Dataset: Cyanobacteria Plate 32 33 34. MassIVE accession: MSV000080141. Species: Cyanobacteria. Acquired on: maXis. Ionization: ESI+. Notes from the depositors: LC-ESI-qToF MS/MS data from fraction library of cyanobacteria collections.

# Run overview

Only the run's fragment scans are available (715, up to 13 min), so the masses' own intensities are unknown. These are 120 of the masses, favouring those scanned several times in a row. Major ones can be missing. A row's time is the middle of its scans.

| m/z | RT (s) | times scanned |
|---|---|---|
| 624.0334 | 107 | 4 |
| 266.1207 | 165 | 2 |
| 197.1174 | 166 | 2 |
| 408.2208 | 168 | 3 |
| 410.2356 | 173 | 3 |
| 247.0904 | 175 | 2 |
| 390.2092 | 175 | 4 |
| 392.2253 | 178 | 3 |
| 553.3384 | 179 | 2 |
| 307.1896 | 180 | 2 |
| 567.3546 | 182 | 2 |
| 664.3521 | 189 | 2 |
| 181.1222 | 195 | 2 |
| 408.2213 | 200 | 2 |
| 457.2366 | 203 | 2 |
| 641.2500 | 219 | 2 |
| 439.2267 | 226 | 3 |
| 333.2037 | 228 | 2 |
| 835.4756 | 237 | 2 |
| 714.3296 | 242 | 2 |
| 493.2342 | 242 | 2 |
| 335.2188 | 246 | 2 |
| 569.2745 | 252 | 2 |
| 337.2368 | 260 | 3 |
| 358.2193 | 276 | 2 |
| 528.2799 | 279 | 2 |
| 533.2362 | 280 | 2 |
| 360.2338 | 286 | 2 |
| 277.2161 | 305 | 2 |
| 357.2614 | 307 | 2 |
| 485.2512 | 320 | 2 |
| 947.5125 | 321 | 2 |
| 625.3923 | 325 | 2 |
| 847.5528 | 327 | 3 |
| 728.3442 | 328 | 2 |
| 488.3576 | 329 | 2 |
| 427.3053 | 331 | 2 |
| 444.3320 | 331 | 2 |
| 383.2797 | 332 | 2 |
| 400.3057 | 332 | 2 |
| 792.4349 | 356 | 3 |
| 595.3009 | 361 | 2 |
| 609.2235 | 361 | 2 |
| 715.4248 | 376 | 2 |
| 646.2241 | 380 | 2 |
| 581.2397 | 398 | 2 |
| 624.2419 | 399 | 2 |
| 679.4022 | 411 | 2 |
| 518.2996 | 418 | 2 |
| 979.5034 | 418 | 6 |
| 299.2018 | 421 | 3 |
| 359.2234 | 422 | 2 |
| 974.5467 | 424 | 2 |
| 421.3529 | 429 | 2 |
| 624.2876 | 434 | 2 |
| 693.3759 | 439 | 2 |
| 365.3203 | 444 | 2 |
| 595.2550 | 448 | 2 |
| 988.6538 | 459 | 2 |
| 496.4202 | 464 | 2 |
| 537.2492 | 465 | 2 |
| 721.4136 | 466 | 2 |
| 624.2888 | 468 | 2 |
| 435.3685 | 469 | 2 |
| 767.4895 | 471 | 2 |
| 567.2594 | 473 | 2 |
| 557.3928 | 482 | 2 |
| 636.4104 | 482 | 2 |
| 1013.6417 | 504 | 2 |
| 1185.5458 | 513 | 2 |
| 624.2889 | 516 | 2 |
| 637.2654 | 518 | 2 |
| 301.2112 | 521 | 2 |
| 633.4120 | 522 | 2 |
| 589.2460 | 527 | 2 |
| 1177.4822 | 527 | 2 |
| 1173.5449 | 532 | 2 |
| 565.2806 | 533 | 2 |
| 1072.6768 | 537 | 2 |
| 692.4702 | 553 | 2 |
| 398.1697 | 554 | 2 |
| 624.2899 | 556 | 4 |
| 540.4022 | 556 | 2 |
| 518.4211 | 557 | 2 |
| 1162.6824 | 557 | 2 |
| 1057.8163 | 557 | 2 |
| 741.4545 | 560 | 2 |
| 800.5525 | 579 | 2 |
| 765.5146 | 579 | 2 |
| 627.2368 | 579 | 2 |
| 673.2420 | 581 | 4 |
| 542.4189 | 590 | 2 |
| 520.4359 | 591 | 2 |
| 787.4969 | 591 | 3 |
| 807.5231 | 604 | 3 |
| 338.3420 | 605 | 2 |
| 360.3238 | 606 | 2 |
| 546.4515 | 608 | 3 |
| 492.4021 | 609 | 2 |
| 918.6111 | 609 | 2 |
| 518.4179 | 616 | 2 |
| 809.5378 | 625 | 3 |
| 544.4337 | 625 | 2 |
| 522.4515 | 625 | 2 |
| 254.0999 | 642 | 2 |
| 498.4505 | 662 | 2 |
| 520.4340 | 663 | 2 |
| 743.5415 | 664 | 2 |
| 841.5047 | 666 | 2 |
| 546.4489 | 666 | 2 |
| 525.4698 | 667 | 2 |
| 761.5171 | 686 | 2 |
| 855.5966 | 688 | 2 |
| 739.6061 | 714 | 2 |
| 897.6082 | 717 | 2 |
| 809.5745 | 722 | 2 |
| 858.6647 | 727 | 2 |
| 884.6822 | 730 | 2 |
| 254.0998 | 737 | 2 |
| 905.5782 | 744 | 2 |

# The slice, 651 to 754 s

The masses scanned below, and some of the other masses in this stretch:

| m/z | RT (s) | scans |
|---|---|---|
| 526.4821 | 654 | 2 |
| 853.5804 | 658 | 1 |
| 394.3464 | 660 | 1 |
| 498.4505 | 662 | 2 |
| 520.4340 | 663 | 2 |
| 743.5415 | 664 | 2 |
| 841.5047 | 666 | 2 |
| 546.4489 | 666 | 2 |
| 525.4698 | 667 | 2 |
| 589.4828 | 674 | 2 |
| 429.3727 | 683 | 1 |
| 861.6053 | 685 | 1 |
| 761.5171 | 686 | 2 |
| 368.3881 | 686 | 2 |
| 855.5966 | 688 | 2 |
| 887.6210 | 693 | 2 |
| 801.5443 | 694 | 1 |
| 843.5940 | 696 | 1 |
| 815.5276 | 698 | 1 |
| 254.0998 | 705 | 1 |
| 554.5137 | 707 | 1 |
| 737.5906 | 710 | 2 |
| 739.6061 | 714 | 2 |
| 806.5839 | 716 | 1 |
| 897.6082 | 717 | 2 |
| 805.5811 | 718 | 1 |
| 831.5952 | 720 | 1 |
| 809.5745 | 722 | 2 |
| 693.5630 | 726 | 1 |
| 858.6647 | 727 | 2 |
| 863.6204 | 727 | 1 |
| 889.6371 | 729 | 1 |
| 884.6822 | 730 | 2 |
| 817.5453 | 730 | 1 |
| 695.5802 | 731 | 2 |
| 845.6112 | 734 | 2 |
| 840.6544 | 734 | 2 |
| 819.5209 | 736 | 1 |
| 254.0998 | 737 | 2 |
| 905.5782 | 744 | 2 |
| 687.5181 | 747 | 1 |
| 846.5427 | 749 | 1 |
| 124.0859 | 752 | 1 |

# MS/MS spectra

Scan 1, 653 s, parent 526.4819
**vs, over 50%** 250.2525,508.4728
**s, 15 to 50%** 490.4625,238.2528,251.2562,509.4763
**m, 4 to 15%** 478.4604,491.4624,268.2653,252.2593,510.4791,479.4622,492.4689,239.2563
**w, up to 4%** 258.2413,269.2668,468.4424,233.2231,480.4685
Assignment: Assigned product ions: 508.4728 C32H62NO3+, 490.4625 C32H60NO2+, 250.2525 C17H32N+. Composition C32H64NO4+; not identified further.

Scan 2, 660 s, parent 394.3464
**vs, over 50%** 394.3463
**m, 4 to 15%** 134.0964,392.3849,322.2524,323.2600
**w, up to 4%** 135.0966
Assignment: Fragments: 322.2524 C23H32N+, 134.0964 C9H12N+. Likely DODPA, CC(C)(C)CC(C)(C)c1ccc(Nc2ccc(C(C)(C)CC(C)(C)C)cc2)cc1 (C28H43N, [M+H]+). Likely class: Benzene and substituted derivatives.
Candidates for C28H43N [M+H]+, with the chance of each:
  DODPA, CC(C)(C)CC(C)(C)c1ccc(Nc2ccc(C(C)(C)CC(C)(C)C)cc2)cc1 0.83
  CCC(C)CC(C)(C)c1ccc(Nc2ccc(C(C)(C)CC(C)(C)C)cc2)cc1 0.07
  not listed 0.10

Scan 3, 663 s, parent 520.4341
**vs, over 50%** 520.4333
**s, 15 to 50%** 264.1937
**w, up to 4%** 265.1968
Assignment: Ion formula probably C30H59NNaO4+. This scan alone may not settle the call.

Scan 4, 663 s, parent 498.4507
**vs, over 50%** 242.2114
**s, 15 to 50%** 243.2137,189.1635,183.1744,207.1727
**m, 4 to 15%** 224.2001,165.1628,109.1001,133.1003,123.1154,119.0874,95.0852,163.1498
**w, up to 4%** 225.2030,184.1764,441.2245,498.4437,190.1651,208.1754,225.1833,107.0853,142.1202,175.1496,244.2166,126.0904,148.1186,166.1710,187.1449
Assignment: Ion formula probably C30H60NO4+. Another ion of the same compound would help confirm this.

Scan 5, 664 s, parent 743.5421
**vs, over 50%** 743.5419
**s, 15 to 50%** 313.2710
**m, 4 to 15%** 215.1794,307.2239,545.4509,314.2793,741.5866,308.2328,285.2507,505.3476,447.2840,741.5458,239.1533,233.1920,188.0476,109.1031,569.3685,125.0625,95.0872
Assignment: Ion formula probably C43H76NaO8+. Another ion of the same compound would help confirm this.

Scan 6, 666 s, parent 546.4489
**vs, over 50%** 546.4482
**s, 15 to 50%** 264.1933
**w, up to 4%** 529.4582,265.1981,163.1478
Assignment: Tentatively the lipid Cer 32:2;O3 (C32H61NO4, [M+Na]+). Another ion of the same compound would help confirm this.

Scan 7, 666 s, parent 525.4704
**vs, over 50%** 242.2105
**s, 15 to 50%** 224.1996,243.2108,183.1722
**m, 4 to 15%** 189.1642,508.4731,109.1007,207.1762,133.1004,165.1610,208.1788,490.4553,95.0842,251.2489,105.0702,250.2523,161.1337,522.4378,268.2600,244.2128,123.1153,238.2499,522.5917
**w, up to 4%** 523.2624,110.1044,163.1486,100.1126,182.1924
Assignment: By mass alone: 133.1004 C10H13+, 109.1007 C8H13+, 105.0702 C8H9+. Formula: undetermined. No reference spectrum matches.

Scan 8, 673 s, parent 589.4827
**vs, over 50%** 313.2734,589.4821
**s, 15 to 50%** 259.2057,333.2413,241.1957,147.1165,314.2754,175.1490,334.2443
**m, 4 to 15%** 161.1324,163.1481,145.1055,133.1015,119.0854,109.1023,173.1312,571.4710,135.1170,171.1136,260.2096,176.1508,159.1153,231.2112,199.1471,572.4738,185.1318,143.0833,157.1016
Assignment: Assigned product ions: 333.2413 C21H33O3+, 313.2734 C19H37O3+, 259.2057 C18H27O+, 241.1957 C18H25+, 175.1490 C13H19+, 147.1165 C11H15+. Likely formula C37H64O5 ([M+H]+, ion C37H65O5+). Likely class: Glycerolipids.

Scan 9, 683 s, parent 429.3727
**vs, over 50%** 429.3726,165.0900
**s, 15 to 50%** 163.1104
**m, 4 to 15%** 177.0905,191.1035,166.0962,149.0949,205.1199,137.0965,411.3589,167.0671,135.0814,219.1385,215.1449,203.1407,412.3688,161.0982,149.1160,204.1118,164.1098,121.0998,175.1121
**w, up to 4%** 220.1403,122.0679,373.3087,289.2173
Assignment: Ion formula probably C29H49O2+. This scan alone may not settle the call.

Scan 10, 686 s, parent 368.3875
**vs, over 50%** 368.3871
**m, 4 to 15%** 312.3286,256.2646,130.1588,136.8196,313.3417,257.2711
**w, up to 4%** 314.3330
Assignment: Composition C24H50NO+; not identified further. This scan alone may not settle the call.

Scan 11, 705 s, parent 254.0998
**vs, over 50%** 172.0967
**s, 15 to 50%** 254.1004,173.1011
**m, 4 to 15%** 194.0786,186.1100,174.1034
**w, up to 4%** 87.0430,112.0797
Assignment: Fragment formulas: 194.0786 C8H13NNaO3+, 172.0967 C8H14NO3+. Likely formula C10H17NO5 ([M+Na]+, ion C10H17NNaO5+). Likely class: Carboxylic acids and derivatives.
Candidates for C10H17NO5 [M+Na]+, with the chance of each:
  2-[acetyl(2-acetyloxyethyl)amino]ethyl acetate, CC(=O)OCCN(CCOC(C)=O)C(C)=O 0.42
  (2-acetamido-3-acetyloxybutyl) acetate, CC(=O)NC(COC(C)=O)C(C)OC(C)=O 0.04
  CC(=O)OCC(COC(C)=O)N(C)C(C)=O (in silico) 0.03
  not listed 0.51

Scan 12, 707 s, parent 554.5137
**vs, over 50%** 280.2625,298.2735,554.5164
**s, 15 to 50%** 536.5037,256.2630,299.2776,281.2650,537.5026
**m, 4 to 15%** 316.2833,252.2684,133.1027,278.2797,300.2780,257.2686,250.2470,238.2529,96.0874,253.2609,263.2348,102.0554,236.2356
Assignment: Losses from the precursor: H2O to 536.5037. Assigned ions: 536.5037 C34H66NO3+, 298.2735 C18H36NO2+, 280.2625 C18H34NO+, 256.2630 C16H34NO+. Tentatively the lipid Cer 34:1;O3 (C34H67NO4, [M+H]+).

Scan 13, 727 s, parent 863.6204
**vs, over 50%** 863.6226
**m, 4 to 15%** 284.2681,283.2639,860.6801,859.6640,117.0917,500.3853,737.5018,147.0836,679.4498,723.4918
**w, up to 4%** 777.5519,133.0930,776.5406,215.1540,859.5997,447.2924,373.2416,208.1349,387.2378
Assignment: Composition C48H88NaO11+; not identified further. Another ion of the same compound would help confirm this.

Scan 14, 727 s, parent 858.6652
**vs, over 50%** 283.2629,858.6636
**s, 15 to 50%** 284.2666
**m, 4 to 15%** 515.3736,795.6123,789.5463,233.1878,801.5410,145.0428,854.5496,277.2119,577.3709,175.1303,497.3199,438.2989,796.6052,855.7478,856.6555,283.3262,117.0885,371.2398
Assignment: Tentatively CCCCCCCCCCCCCCCC(=O)OCCOCCOCCOCCOCCOCCOCCOCCOCCOc1ccc(CCCCCCCC)cc1 or a related isomer (C48H88O11, [M+NH4]+). Likely class: Benzene and substituted derivatives. This scan alone may not settle the call.
Candidates for C48H88O11 [M+NH4]+, with the chance of each:
  CCCCCCCCCCCCCCCC(=O)OCCOCCOCCOCCOCCOCCOCCOCCOCCOc1ccc(CCCCCCCC)cc1 0.34
  CCCCCCCCCCCCCCCC(=O)OCCOCCOCCOCCOCCOCCOCCOCCOCCOc1ccc(C(C)(C)CC(C)(C)C)cc1 (in silico) 0.03
  not listed 0.63

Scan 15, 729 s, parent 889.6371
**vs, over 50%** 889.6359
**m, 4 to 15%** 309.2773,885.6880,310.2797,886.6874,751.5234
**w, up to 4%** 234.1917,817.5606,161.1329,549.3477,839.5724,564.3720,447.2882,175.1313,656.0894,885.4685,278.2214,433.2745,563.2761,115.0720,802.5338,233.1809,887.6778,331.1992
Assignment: Ion formula probably C50H90NaO11+. Another ion of the same compound would help confirm this.

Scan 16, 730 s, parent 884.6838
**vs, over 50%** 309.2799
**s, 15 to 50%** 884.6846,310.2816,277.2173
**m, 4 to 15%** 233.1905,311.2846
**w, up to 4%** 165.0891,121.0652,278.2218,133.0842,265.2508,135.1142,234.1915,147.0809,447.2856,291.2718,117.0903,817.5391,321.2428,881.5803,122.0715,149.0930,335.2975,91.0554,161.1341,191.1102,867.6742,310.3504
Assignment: Fragment formulas: 309.2799 C20H37O2+, 277.2173 C18H29O2+, 233.1905 C16H25O+. Likely formula C50H90O11 ([M+NH4]+, ion C50H94NO11+). Likely class: Benzene and substituted derivatives.
Candidates for C50H90O11 [M+NH4]+, with the chance of each:
  CCCCCCCCC=CCCCCCCCC(=O)OCCOCCOCCOCCOCCOCCOCCOCCOCCOc1ccc(CCCCCCCC)cc1 (in silico) 0.20
  not listed 0.80

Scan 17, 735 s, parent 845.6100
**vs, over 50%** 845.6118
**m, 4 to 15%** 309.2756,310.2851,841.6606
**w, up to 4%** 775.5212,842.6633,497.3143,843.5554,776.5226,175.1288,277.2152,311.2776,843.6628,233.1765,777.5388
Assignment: Ion formula probably C48H86NaO10+. Another ion of the same compound would help confirm this.

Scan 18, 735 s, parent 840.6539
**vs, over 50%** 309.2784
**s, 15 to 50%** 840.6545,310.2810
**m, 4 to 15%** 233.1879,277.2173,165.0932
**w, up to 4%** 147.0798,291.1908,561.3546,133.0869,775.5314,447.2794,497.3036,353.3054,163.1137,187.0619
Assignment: Peaks explained: 309.2784 C20H37O2+, 277.2173 C18H29O2+. Likely formula C48H86O10 ([M+NH4]+, ion C48H90NO10+).
Candidates for C48H86O10 [M+NH4]+, with the chance of each:
  CCCCCCCCC=CCCCCCCCC(=O)OCCOCCOCCOCCOCCOCCOCCOCCOc1ccc(CCCCCCCC)cc1 (in silico) 0.22
  not listed 0.78

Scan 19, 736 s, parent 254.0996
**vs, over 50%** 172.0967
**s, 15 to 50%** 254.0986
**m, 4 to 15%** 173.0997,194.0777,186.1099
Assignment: Assigned product ions: 194.0777 C8H13NNaO3+, 172.0967 C8H14NO3+. Likely formula C10H17NO5 ([M+Na]+, ion C10H17NNaO5+). Likely class: Carboxylic acids and derivatives.
Candidates for C10H17NO5 [M+Na]+, with the chance of each:
  2-[acetyl(2-acetyloxyethyl)amino]ethyl acetate, CC(=O)OCCN(CCOC(C)=O)C(C)=O 0.42
  (2-acetamido-3-acetyloxybutyl) acetate, CC(=O)NC(COC(C)=O)C(C)OC(C)=O 0.04
  CC(=O)OCC(COC(C)=O)N(C)C(C)=O (in silico) 0.03
  not listed 0.51

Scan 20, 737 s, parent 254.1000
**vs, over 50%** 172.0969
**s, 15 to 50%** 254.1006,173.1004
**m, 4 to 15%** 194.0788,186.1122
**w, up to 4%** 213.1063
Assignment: Fragments: 194.0788 C8H13NNaO3+, 172.0969 C8H14NO3+. Likely formula C10H17NO5 ([M+Na]+, ion C10H17NNaO5+). Likely class: Carboxylic acids and derivatives.
Candidates for C10H17NO5 [M+Na]+, with the chance of each:
  2-[acetyl(2-acetyloxyethyl)amino]ethyl acetate, CC(=O)OCCN(CCOC(C)=O)C(C)=O 0.42
  (2-acetamido-3-acetyloxybutyl) acetate, CC(=O)NC(COC(C)=O)C(C)OC(C)=O 0.04
  CC(=O)OCC(COC(C)=O)N(C)C(C)=O (in silico) 0.03
  not listed 0.51

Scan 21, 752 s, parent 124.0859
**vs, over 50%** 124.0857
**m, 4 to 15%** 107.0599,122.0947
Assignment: Losses from the precursor: NH3 to 107.0599. Likely formula C6H9N3 ([M+H]+, ion C6H10N3+).
Candidates for C6H9N3 [M+H]+, with the chance of each:
  benzene-1,3,5-triamine, Nc1cc(N)cc(N)c1 0.22
  benzene-1,2,4-triamine, Nc1ccc(N)c(N)c1 0.05
  2-amino-4,6-dimethylpyrimidine, Cc1cc(C)nc(N)n1 0.05
  not listed 0.68

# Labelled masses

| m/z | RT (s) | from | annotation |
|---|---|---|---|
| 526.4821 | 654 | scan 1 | C32H64NO4+ |
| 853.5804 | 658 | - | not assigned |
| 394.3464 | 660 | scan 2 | likely DODPA, C28H43N [M+H]+, usually a lab contaminant |
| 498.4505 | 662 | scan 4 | tentatively C30H60NO4+ |
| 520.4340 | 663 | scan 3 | tentatively C30H59NNaO4+ |
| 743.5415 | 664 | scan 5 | tentatively C43H76NaO8+ |
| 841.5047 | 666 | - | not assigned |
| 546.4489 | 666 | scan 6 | tentatively Cer 32:2;O3, C32H61NO4 [M+Na]+ |
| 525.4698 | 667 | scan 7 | not assigned |
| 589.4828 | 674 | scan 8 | probably C37H64O5 [M+H]+ |
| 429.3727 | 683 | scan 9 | tentatively C29H49O2+ |
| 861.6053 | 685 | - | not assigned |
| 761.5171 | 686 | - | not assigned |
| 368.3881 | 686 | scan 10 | probably C24H50NO+ |
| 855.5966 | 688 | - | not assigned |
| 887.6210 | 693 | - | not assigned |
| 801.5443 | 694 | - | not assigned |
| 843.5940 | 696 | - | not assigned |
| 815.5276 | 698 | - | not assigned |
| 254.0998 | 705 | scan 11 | probably C10H17NO5 [M+Na]+ |
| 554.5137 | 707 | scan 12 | tentatively Cer 34:1;O3, C34H67NO4 [M+H]+ |
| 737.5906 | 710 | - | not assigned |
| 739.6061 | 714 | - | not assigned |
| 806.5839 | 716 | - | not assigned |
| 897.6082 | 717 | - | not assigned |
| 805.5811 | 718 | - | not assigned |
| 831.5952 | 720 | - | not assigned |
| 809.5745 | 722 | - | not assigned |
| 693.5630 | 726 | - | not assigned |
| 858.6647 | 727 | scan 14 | tentatively CCCCCCCCCCCCCCCC(=O)OCCOCCOCCOCCOCCOCCOCCOCCOCCOc1ccc(CCCCCCCC)cc1 or an isomer, C48H88O11 [M+NH4]+, usually a lab contaminant |
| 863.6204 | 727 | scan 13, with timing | probably [M+Na]+ of the molecule that gives 858.6647 (C48H88O11), usually a lab contaminant |
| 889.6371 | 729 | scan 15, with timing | probably [M+Na]+ of the molecule that gives 884.6822 (C50H90O11) |
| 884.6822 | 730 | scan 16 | probably C50H90O11 [M+NH4]+ |
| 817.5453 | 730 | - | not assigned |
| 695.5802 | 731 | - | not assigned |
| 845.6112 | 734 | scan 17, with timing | probably [M+Na]+ of the molecule that gives 840.6544 (C48H86O10) |
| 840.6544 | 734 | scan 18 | probably C48H86O10 [M+NH4]+ |
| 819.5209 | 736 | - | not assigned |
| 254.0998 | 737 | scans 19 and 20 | probably C10H17NO5 [M+Na]+ |
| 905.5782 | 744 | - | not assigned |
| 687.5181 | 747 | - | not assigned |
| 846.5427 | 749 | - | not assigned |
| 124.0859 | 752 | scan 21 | probably C6H9N3 [M+H]+ |

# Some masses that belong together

- At 727 s, 2 masses probably come from one molecule, tentatively CCCCCCCCCCCCCCCC(=O)OCCOCCOCCOCCOCCOCCOCCOCCOCCOc1ccc(CCCCCCCC)cc1 or an isomer (C48H88O11), usually a lab contaminant: 858.6647 [M+NH4]+ and 863.6204 [M+Na]+.
- At 730 s, 2 masses probably come from one molecule, C50H90O11: 884.6822 [M+NH4]+ and 889.6371 [M+Na]+.
- At 734 s, 2 masses probably come from one molecule, C48H86O10: 840.6544 [M+NH4]+ and 845.6112 [M+Na]+.